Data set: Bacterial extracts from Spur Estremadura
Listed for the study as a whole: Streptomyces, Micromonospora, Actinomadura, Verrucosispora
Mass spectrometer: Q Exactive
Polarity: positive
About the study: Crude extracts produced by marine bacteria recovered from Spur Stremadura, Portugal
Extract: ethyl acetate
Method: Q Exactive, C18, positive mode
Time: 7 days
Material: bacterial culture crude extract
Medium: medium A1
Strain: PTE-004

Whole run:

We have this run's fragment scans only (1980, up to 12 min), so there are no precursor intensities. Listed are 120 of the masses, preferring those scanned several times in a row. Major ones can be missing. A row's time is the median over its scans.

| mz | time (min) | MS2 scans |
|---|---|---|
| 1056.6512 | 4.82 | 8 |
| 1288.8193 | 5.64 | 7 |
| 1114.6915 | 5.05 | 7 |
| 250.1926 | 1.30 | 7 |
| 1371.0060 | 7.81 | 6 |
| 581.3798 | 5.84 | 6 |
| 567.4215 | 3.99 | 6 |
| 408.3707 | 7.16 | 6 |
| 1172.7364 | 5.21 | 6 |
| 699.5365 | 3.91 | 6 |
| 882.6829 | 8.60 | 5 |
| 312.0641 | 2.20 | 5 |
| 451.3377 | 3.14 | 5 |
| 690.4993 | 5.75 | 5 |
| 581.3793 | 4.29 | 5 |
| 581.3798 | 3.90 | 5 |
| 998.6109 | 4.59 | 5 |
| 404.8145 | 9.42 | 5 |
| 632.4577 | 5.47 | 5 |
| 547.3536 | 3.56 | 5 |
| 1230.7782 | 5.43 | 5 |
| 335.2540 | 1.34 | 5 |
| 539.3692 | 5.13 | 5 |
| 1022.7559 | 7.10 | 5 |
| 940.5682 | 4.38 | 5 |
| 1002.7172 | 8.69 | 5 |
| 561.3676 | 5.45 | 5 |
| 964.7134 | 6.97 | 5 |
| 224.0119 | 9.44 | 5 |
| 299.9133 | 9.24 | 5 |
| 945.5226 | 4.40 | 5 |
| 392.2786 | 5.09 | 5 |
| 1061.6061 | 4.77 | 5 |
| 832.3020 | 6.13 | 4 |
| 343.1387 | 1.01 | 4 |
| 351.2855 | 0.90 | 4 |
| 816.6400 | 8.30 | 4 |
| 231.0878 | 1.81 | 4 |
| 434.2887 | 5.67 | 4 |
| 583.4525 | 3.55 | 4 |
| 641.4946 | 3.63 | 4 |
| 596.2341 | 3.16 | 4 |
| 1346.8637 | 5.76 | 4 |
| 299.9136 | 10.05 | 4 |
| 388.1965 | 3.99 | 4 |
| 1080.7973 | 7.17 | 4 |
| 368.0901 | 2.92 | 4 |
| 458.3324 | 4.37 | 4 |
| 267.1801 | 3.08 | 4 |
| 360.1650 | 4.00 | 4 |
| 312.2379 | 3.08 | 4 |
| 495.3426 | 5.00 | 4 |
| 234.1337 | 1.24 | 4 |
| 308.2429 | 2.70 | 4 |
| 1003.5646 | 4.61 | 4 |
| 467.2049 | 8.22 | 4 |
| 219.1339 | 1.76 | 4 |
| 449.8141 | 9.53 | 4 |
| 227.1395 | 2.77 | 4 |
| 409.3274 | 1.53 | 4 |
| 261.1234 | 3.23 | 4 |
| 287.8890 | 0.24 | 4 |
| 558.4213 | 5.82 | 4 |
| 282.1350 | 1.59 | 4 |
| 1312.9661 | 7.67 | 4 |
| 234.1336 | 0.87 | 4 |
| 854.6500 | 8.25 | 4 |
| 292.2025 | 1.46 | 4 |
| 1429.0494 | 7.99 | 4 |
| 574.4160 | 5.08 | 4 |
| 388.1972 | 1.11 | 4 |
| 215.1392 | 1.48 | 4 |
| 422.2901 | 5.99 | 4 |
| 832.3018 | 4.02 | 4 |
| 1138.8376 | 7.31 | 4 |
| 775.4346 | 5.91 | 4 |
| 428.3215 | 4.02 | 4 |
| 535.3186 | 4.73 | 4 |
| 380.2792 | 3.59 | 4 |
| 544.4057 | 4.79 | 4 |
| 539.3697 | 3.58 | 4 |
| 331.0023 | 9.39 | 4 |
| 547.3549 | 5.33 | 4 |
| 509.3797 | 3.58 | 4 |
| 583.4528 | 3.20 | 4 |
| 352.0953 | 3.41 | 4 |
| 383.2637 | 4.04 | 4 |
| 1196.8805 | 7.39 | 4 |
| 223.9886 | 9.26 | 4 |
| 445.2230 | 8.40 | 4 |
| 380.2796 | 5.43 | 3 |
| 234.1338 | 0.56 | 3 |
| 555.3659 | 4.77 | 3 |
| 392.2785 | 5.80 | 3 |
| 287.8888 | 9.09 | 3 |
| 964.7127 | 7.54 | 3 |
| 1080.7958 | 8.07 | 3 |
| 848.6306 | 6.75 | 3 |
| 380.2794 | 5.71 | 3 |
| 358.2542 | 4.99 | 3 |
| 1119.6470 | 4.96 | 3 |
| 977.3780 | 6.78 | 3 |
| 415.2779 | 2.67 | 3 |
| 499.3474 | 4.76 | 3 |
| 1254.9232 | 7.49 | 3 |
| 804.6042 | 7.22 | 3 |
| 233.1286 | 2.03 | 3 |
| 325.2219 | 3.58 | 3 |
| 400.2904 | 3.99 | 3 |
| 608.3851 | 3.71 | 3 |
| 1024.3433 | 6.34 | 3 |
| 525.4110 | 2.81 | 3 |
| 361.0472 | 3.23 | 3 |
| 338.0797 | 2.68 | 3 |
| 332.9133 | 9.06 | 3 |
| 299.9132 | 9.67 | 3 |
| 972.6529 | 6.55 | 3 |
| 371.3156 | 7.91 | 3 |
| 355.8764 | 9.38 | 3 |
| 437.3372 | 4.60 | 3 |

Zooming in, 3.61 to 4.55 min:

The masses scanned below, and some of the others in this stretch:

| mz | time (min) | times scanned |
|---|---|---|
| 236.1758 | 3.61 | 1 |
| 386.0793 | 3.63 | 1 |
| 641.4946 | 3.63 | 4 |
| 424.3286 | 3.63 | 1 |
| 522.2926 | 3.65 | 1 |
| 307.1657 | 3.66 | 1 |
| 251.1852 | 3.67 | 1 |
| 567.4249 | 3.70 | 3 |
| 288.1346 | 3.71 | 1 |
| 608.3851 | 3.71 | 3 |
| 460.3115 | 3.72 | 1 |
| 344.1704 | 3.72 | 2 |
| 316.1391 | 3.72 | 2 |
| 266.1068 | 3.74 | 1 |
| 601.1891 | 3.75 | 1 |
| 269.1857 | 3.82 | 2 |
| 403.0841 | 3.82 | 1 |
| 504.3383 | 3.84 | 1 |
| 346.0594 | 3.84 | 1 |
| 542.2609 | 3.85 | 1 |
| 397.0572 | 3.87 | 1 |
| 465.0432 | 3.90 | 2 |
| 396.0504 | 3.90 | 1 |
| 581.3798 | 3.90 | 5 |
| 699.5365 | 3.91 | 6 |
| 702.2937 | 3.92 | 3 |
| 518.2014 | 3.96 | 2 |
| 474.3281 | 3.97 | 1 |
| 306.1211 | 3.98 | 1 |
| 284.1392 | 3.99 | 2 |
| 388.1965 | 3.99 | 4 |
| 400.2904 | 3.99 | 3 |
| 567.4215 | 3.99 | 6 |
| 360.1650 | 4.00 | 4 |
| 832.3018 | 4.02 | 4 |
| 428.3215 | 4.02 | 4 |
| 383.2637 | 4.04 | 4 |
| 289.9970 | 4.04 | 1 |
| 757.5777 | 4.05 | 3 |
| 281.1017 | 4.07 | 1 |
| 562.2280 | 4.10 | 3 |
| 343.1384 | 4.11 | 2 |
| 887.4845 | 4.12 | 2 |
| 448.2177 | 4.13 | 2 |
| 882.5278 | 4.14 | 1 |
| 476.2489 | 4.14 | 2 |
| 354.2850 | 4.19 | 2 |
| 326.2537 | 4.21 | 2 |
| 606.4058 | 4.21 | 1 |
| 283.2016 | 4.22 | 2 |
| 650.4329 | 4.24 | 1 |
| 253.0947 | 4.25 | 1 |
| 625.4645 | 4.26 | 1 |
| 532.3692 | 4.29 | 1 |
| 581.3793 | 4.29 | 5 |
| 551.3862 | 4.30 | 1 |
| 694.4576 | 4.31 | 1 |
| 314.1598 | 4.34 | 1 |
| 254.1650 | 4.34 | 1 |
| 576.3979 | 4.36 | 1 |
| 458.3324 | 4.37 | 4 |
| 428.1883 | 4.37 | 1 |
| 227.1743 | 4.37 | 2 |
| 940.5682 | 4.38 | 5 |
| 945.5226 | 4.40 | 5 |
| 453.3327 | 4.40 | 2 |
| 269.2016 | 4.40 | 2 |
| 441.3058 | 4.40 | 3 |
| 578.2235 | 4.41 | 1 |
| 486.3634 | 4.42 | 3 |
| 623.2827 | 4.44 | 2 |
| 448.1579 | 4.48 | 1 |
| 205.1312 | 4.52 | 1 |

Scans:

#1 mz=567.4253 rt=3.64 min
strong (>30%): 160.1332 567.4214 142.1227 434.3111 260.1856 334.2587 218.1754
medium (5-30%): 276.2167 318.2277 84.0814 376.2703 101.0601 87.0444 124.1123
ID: Small ions: 124.1123 C8H14N+, 101.0601 C5H9O2+, 87.0444 C4H7O2+, 84.0814 C5H10N+. Formula: undetermined. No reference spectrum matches.

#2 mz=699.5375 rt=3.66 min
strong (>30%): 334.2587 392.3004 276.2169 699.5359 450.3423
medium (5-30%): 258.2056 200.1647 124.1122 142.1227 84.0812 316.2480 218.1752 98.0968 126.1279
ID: Small ions: 126.1279 C8H16N+, 124.1122 C8H14N+, 98.0968 C6H12N+, 84.0812 C5H10N+. Formula: undetermined. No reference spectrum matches.

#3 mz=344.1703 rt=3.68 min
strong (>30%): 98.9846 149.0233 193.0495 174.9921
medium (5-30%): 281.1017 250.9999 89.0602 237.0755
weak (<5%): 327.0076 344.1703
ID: Best ion formula, uncertain: C16H26NO7+. Much of the strong signal is not assigned to this ion.

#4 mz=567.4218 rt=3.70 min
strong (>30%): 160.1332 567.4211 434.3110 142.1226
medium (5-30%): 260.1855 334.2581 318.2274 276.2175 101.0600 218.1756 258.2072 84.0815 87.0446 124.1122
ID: Small ions: 124.1122 C8H14N+, 87.0446 C4H7O2+, 84.0815 C5H10N+. Formula: undetermined. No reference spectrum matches.

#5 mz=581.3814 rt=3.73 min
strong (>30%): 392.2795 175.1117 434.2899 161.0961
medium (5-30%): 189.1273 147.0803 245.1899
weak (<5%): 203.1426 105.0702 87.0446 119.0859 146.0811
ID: Formula candidates: C29H58O9P+, score 0.39. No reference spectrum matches.

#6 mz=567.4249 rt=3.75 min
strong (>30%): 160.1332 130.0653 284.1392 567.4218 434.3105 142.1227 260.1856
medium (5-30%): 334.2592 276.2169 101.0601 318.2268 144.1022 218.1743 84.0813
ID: Small ions: 130.0653 C9H8N+, 84.0813 C5H10N+. Formula: undetermined. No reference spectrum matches.

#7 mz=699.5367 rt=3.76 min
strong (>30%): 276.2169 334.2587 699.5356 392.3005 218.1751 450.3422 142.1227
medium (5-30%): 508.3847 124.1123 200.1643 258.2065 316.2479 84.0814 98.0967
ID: Small ions: 124.1123 C8H14N+, 98.0967 C6H12N+, 84.0814 C5H10N+. Formula: undetermined. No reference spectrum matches.

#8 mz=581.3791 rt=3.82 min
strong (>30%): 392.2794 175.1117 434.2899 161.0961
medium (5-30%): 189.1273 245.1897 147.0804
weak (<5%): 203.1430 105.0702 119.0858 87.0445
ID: Formula candidates: C31H53N2O8+, score 0.20. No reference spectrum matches.

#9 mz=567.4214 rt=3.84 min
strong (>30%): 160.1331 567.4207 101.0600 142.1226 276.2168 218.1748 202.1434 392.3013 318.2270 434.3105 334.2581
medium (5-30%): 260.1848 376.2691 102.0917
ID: Formula: undetermined. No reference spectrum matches.

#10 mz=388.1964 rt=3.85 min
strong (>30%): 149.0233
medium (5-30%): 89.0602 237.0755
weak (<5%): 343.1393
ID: C18H30NO8+; most likely C18H26O8 as [M+NH4]+. No structure assigned.
Peaks:
- 149.0233 C8H5O3+
- 89.0602 C4H9O2+

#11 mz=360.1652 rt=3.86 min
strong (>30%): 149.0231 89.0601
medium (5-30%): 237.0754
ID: Tentatively bis[2-(2-hydroxyethoxy)ethyl] benzene-1,2-dicarboxylate, O=C(OCCOCCO)c1ccccc1C(=O)OCCOCCO or a related isomer (C16H22O8, [M+NH4]+). Likely class: Benzene and substituted derivatives.
Peaks:
- 149.0231 C8H5O3+
- 89.0601 C4H9O2+
Possible structures for C16H22O8 [M+NH4]+ (probability):
- bis[2-(2-hydroxyethoxy)ethyl] benzene-1,2-dicarboxylate, O=C(OCCOCCO)c1ccccc1C(=O)OCCOCCO: 0.30
- something else: 0.70

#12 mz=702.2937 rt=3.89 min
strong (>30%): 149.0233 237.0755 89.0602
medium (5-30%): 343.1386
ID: Best ion formula, uncertain: C32H48NO16+. This ion alone may not settle the call.
Peaks:
- 343.1386 C16H23O8+
- 237.0755 C12H13O5+
- 149.0233 C8H5O3+
- 89.0602 C4H9O2+

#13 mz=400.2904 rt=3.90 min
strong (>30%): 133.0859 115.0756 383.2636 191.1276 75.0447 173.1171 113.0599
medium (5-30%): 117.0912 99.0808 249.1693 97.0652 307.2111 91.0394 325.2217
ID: C18H42NO8+; most likely C18H38O8 as [M+NH4]+. No structure assigned.
Peaks:
- 383.2636 C18H39O8+ (NH3 lost)
- 325.2217 C15H33O7+ (C3H9NO lost)
- 307.2111 C15H31O6+
- 191.1276 C9H19O4+
- 173.1171 C9H17O3+
- 133.0859 C6H13O3+
- 117.0912 C6H13O2+
- 115.0756 C6H11O2+
- 113.0599 C6H9O2+
- 99.0808 C6H11O+
- 97.0652 C6H9O+
- 91.0394 C3H7O3+
- 75.0447 C3H7O2+

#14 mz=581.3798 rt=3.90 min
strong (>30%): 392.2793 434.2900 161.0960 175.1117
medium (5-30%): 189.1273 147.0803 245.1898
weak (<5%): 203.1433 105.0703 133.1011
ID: Formula candidates: C29H58O9P+, score 0.19; C31H53N2O8+, score 0.15. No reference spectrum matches.

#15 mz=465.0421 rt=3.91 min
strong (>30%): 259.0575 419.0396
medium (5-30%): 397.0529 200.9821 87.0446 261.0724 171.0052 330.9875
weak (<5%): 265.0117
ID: Precursor loses CH2O2 to 419.0396. Small ions: 87.0446 C4H7O2+. Formula: undetermined. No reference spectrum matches.

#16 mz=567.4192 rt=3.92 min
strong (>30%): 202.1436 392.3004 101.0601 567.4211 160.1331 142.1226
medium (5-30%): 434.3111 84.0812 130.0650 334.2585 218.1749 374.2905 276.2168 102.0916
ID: Small ions: 130.0650 C9H8N+, 84.0812 C5H10N+. Formula candidates: C32H59N2O4S+, score 0.10. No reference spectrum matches.

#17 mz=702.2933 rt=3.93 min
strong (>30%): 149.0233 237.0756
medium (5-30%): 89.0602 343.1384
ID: Best ion formula, uncertain: C32H48NO16+. This ion alone may not settle the call.
Peaks:
- 343.1384 C16H23O8+
- 237.0756 C12H13O5+
- 149.0233 C8H5O3+
- 89.0602 C4H9O2+

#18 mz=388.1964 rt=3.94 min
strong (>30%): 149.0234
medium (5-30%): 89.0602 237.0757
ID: C18H30NO8+; most likely C18H26O8 as [M+NH4]+. No structure assigned.
Peaks:
- 149.0234 C8H5O3+
- 89.0602 C4H9O2+

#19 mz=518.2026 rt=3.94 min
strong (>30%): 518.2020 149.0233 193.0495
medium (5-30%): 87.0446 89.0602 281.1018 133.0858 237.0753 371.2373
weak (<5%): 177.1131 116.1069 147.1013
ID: Formula candidates: C26H32NO10+, score 0.63. Assuming C26H32NO10+: assigned product ions: 281.1018 C14H17O6+, 237.0753 C12H13O5+, 193.0495 C10H9O4+, 177.1131 C8H17O4+, 149.0233 C8H5O3+, 133.0858 C6H13O3+, 89.0602 C4H9O2+, 87.0446 C4H7O2+. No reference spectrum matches.

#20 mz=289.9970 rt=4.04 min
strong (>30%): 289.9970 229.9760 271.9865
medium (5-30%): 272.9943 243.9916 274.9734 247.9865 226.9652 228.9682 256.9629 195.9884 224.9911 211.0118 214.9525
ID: Reads as metal adduct ion.

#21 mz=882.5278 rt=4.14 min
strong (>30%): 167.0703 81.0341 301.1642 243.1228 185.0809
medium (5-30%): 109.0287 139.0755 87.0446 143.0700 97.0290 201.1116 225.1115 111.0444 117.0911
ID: Small ions: 97.0290 C5H5O2+, 87.0446 C4H7O2+, 81.0341 C5H5O+. Formula: undetermined. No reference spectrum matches.

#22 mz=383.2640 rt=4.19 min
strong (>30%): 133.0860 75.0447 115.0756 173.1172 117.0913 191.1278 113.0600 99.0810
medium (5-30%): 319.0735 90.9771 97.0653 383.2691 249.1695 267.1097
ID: This mass peaks at the same time as that of scan 13, and together they fit one molecule, C18H38O8, as [M+NH4]+ there and [M+H]+ here. So this ion is probably C18H39O8+.
Peaks:
- 383.2691 precursor
- 249.1695 C12H25O5+
- 191.1278 C9H19O4+
- 173.1172 C9H17O3+
- 133.0860 C6H13O3+
- 117.0913 C6H13O2+
- 115.0756 C6H11O2+
- 113.0600 C6H9O2+
- 99.0810 C6H11O+
- 97.0653 C6H9O+
- 75.0447 C3H7O2+

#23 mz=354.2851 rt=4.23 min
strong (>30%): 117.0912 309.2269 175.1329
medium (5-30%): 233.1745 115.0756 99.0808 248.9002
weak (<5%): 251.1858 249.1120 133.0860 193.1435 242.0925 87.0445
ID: C17H40NO6+; most likely C17H36O6 as [M+NH4]+. No structure assigned. Likely class: Organooxygen compounds.
Peaks:
- 309.2269 C15H33O6+ (C2H7N lost)
- 175.1329 C9H19O3+
- 117.0912 C6H13O2+
- 115.0756 C6H11O2+
- 99.0808 C6H11O+
Possible structures for C17H36O6 [M+NH4]+ (probability):
- CCOCC(C)OCC(C)OCC(C)OCC(C)OCC(C)O: 0.43
- CCOC(C)COC(C)COC(C)COC(C)COC(C)CO: 0.11
- CCOCCCOCCCOCCCOCCCOCCCO (in silico): 0.03
- something else: 0.43

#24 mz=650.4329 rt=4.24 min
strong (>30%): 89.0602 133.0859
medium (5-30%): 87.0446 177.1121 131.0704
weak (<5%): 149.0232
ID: C29H64NO14+; most likely C29H60O14 as [M+NH4]+. No structure assigned. Likely class: Organooxygen compounds.
Peaks:
- 177.1121 C8H17O4+
- 149.0232 C8H5O3+
- 133.0859 C6H13O3+
- 131.0704 C6H11O3+
- 89.0602 C4H9O2+
- 87.0446 C4H7O2+

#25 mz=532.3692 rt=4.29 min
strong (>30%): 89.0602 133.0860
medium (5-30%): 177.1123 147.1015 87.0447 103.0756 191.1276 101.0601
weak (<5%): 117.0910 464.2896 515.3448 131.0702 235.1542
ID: C24H54NO11+; most likely C24H50O11 as [M+NH4]+. No structure assigned.
Peaks:
- 191.1276 C9H19O4+
- 177.1123 C8H17O4+
- 147.1015 C7H15O3+
- 133.0860 C6H13O3+
- 103.0756 C5H11O2+
- 101.0601 C5H9O2+
- 89.0602 C4H9O2+
- 87.0447 C4H7O2+
Possible structures for C24H50O11 [M+NH4]+ (probability):
- CC(CO)OCC(C)OCC(C)OCC(C)OCCOCCOCCOCCOCCOCCO (in silico): 0.08
- CCCCOCCOCCOCCOCCOCCOCCOCCOCCOCCOCCO: 0.08
- CCC(C)OCCOCCOCCOCCOCCOCCOCCOCCOCCOCCO: 0.04
- something else: 0.80

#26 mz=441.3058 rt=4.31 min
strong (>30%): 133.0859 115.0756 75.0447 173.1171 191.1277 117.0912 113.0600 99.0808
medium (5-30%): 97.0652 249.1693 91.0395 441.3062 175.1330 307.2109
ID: C21H45O9+; most likely C21H44O9 as [M+H]+. No structure assigned. Likely class: Organooxygen compounds.
Peaks:
- 441.3062 precursor
- 307.2109 C15H31O6+
- 249.1693 C12H25O5+
- 191.1277 C9H19O4+
- 175.1330 C9H19O3+
- 173.1171 C9H17O3+
- 133.0859 C6H13O3+
- 117.0912 C6H13O2+
- 115.0756 C6H11O2+
- 113.0600 C6H9O2+
- 99.0808 C6H11O+
- 97.0652 C6H9O+
- 91.0395 C3H7O3+
- 75.0447 C3H7O2+

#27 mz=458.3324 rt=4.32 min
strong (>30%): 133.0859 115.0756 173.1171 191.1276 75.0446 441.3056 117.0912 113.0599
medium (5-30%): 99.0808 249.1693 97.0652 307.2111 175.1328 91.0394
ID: Elutes with scan 26, and the two masses fit one molecule, C21H44O9, as [M+H]+ there and [M+NH4]+ here. The ion is then C21H48NO9+.
Peaks:
- 441.3056 C21H45O9+ (NH3 lost)
- 249.1693 C12H25O5+
- 191.1276 C9H19O4+
- 175.1328 C9H19O3+
- 173.1171 C9H17O3+
- 133.0859 C6H13O3+
- 117.0912 C6H13O2+
- 115.0756 C6H11O2+
- 113.0599 C6H9O2+
- 99.0808 C6H11O+
- 97.0652 C6H9O+
- 91.0394 C3H7O3+
- 75.0446 C3H7O2+

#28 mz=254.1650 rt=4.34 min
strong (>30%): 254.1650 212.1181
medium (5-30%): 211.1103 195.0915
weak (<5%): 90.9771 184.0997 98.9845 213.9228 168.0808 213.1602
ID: C16H20N3+; most likely C16H19N3 as [M+H]+. No structure assigned.
Peaks:
- 254.1650 precursor
- 212.1181 C13H14N3+ (C3H6 lost)
- 211.1103 C13H13N3+•
- 195.0915 C13H11N2+ (C3H9N lost)

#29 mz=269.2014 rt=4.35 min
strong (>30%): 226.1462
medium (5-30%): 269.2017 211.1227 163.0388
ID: C18H25N2+; most likely C18H24N2 as [M+H]+. No structure assigned.
Peaks:
- 269.2017 precursor
- 226.1462 C15H18N2+•
- 211.1227 C14H15N2+ (C4H10 lost)
Possible structures for C18H24N2 [M+H]+ (probability):
- 4-N-phenyl-1-N,4-N-di(propan-2-yl)benzene-1,4-diamine, CC(C)Nc1ccc(N(c2ccccc2)C(C)C)cc1: 0.22
- N-propan-2-yl-4-[4-(propan-2-ylamino)phenyl]aniline, CC(C)Nc1ccc(-c2ccc(NC(C)C)cc2)cc1: 0.03
- something else: 0.75

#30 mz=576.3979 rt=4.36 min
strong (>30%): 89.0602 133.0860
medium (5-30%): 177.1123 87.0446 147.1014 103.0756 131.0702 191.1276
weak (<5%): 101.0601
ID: C26H58NO12+; most likely C26H54O12 as [M+NH4]+. No structure assigned. Likely class: Organooxygen compounds.
Peaks:
- 191.1276 C9H19O4+
- 177.1123 C8H17O4+
- 147.1014 C7H15O3+
- 133.0860 C6H13O3+
- 131.0702 C6H11O3+
- 103.0756 C5H11O2+
- 89.0602 C4H9O2+
- 87.0446 C4H7O2+
Possible structures for C26H54O12 [M+NH4]+ (probability):
- COCCOCCOCCOCCOCCOCCOCCOCCOCCOCCOCCOC(C)C: 0.21
- CCCOCCOCCOCCOCCOCCOCCOCCOCCOCCOCCOCCOC: 0.09
- CCCOCCOCCOCCOCC(COCCOCCOCCOC)OCCOCCOCCOC: 0.04
- something else: 0.66

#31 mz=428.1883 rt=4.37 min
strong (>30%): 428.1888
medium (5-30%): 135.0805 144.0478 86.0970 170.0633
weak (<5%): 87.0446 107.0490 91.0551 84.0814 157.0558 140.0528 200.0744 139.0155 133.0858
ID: Small ions: 91.0551 C7H7+, 87.0446 C4H7O2+, 86.0970 C5H12N+, 84.0814 C5H10N+. Formula candidates: C24H30NO4S+, score 0.44. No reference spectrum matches.

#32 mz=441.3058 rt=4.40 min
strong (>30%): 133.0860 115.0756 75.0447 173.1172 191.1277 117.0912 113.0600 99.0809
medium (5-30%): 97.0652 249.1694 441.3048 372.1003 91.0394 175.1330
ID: C21H45O9+; most likely C21H44O9 as [M+H]+. No structure assigned. Likely class: Organooxygen compounds.
Peaks:
- 441.3048 precursor
- 249.1694 C12H25O5+
- 191.1277 C9H19O4+
- 175.1330 C9H19O3+
- 173.1172 C9H17O3+
- 133.0860 C6H13O3+
- 117.0912 C6H13O2+
- 115.0756 C6H11O2+
- 113.0600 C6H9O2+
- 99.0809 C6H11O+
- 97.0652 C6H9O+
- 91.0394 C3H7O3+
- 75.0447 C3H7O2+

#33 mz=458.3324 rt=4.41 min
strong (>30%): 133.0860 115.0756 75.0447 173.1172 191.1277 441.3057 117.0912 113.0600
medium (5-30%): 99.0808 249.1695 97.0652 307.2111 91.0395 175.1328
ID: Appears at about the same time as scan 26, and the two masses fit one molecule, C21H44O9, as [M+H]+ there and [M+NH4]+ here. That would make the ion C21H48NO9+.
Peaks:
- 441.3057 C21H45O9+ (NH3 lost)
- 249.1695 C12H25O5+
- 191.1277 C9H19O4+
- 175.1328 C9H19O3+
- 173.1172 C9H17O3+
- 133.0860 C6H13O3+
- 117.0912 C6H13O2+
- 115.0756 C6H11O2+
- 113.0600 C6H9O2+
- 99.0808 C6H11O+
- 97.0652 C6H9O+
- 91.0395 C3H7O3+
- 75.0447 C3H7O2+

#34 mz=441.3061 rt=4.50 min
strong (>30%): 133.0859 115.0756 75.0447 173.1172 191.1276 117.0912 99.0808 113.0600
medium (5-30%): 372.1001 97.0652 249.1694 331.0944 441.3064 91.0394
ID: C21H45O9+; most likely C21H44O9 as [M+H]+. No structure assigned. Likely class: Organooxygen compounds.
Peaks:
- 441.3064 precursor
- 249.1694 C12H25O5+
- 191.1276 C9H19O4+
- 173.1172 C9H17O3+
- 133.0859 C6H13O3+
- 117.0912 C6H13O2+
- 115.0756 C6H11O2+
- 113.0600 C6H9O2+
- 99.0808 C6H11O+
- 97.0652 C6H9O+
- 91.0394 C3H7O3+
- 75.0447 C3H7O2+

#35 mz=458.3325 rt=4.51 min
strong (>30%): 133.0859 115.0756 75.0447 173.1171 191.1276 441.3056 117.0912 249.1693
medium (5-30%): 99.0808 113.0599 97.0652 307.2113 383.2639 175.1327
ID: This mass peaks at the same time as that of scan 26, and together they fit one molecule, C21H44O9, as [M+H]+ there and [M+NH4]+ here. The ion is then C21H48NO9+.
Peaks:
- 441.3056 C21H45O9+ (NH3 lost)
- 383.2639 C18H39O8+ (C3H9NO lost)
- 249.1693 C12H25O5+
- 191.1276 C9H19O4+
- 175.1327 C9H19O3+
- 173.1171 C9H17O3+
- 133.0859 C6H13O3+
- 117.0912 C6H13O2+
- 115.0756 C6H11O2+
- 113.0599 C6H9O2+
- 99.0808 C6H11O+
- 97.0652 C6H9O+
- 75.0447 C3H7O2+

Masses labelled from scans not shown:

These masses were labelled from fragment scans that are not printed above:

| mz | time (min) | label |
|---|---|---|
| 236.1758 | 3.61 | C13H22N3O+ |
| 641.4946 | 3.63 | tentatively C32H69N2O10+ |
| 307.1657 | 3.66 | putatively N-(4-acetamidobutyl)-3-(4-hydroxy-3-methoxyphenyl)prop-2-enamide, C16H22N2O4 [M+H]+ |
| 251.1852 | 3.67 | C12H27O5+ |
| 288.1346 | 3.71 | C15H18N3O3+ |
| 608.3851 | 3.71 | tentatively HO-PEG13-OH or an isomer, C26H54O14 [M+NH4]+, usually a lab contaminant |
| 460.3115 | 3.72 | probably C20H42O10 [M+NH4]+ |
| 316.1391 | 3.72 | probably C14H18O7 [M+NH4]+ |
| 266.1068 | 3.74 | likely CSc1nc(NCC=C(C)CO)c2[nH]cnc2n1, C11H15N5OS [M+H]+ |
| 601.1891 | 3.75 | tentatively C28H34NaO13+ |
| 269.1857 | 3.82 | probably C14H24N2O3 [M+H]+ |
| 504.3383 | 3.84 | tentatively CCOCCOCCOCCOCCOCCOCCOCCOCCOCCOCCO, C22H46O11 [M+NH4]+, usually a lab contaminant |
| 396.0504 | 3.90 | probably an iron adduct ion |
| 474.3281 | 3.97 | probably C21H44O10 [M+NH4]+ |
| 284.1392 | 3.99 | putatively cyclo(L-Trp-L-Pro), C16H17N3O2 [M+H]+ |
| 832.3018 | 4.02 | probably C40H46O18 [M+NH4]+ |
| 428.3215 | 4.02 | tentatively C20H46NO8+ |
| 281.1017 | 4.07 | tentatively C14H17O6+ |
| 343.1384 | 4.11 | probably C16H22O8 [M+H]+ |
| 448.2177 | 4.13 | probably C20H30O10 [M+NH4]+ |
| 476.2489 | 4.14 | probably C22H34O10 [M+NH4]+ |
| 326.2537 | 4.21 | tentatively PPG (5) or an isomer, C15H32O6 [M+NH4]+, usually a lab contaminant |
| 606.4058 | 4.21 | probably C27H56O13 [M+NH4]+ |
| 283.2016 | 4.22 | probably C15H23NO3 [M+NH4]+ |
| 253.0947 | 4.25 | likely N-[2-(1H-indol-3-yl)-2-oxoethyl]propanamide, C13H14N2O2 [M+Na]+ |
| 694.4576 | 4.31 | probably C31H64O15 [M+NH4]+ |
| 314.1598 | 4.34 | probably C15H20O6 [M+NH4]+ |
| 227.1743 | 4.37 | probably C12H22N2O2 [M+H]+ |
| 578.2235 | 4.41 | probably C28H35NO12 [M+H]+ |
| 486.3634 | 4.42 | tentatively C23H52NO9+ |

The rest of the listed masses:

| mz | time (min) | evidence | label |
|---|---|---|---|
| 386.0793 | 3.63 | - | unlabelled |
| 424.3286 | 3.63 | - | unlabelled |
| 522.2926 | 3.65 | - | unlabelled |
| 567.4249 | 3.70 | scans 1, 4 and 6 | unlabelled |
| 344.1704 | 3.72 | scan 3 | tentatively C16H26NO7+ (the spectrum may be mixed) |
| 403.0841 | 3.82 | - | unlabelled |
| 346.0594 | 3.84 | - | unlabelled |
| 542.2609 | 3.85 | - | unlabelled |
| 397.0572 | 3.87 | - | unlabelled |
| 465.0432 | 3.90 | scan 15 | unlabelled |
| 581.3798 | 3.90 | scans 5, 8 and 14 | unlabelled |
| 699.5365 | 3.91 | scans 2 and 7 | unlabelled |
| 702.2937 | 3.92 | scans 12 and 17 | tentatively C32H48NO16+ |
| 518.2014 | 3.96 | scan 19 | unlabelled |
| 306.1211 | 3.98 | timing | probably [M+Na]+ of the molecule that gives 284.1392 (putatively cyclo(L-Trp-L-Pro)) |
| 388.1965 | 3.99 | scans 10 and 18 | probably C18H26O8 [M+NH4]+ |
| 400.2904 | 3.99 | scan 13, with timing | probably [M+NH4]+ of the molecule that gives 383.2637 (C18H38O8) |
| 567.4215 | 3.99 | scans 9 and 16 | unlabelled |
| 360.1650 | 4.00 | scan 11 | tentatively bis[2-(2-hydroxyethoxy)ethyl] benzene-1,2-dicarboxylate or an isomer, C16H22O8 [M+NH4]+, usually a lab contaminant |
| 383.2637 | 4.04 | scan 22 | probably C18H38O8 [M+H]+ |
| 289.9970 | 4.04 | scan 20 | probably a metal adduct ion |
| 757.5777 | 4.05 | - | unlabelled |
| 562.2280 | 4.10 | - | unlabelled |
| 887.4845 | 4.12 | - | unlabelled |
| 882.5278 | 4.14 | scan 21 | unlabelled |
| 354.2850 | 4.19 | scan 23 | probably C17H36O6 [M+NH4]+ |
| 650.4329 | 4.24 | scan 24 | probably C29H60O14 [M+NH4]+ |
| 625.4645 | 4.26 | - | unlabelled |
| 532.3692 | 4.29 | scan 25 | probably C24H50O11 [M+NH4]+ |
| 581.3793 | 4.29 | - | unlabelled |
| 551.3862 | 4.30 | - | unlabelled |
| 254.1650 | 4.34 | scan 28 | probably C16H19N3 [M+H]+ |
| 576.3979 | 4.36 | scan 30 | probably C26H54O12 [M+NH4]+ |
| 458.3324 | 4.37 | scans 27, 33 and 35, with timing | probably [M+NH4]+ of the molecule that gives 441.3058 (C21H44O9) |
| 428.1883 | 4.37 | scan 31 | unlabelled |
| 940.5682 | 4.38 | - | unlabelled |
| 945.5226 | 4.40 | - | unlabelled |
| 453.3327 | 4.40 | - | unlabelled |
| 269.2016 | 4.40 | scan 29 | probably C18H24N2 [M+H]+ |
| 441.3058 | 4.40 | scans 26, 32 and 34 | probably C21H44O9 [M+H]+ |
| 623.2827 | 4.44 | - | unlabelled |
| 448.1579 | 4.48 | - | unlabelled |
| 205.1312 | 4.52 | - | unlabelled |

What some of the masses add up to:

- At 3.99 min, 2 masses probably come from one molecule, putatively cyclo(L-Trp-L-Pro) (C16H17N3O2): 284.1392 [M+H]+ and 306.1211 [M+Na]+.
- At 4.04 min, 2 masses probably come from one molecule, C18H38O8: 383.2637 [M+H]+ and 400.2904 [M+NH4]+.
- At 4.40 min, 2 masses probably come from one molecule, C21H44O9: 441.3058 [M+H]+ and 458.3324 [M+NH4]+.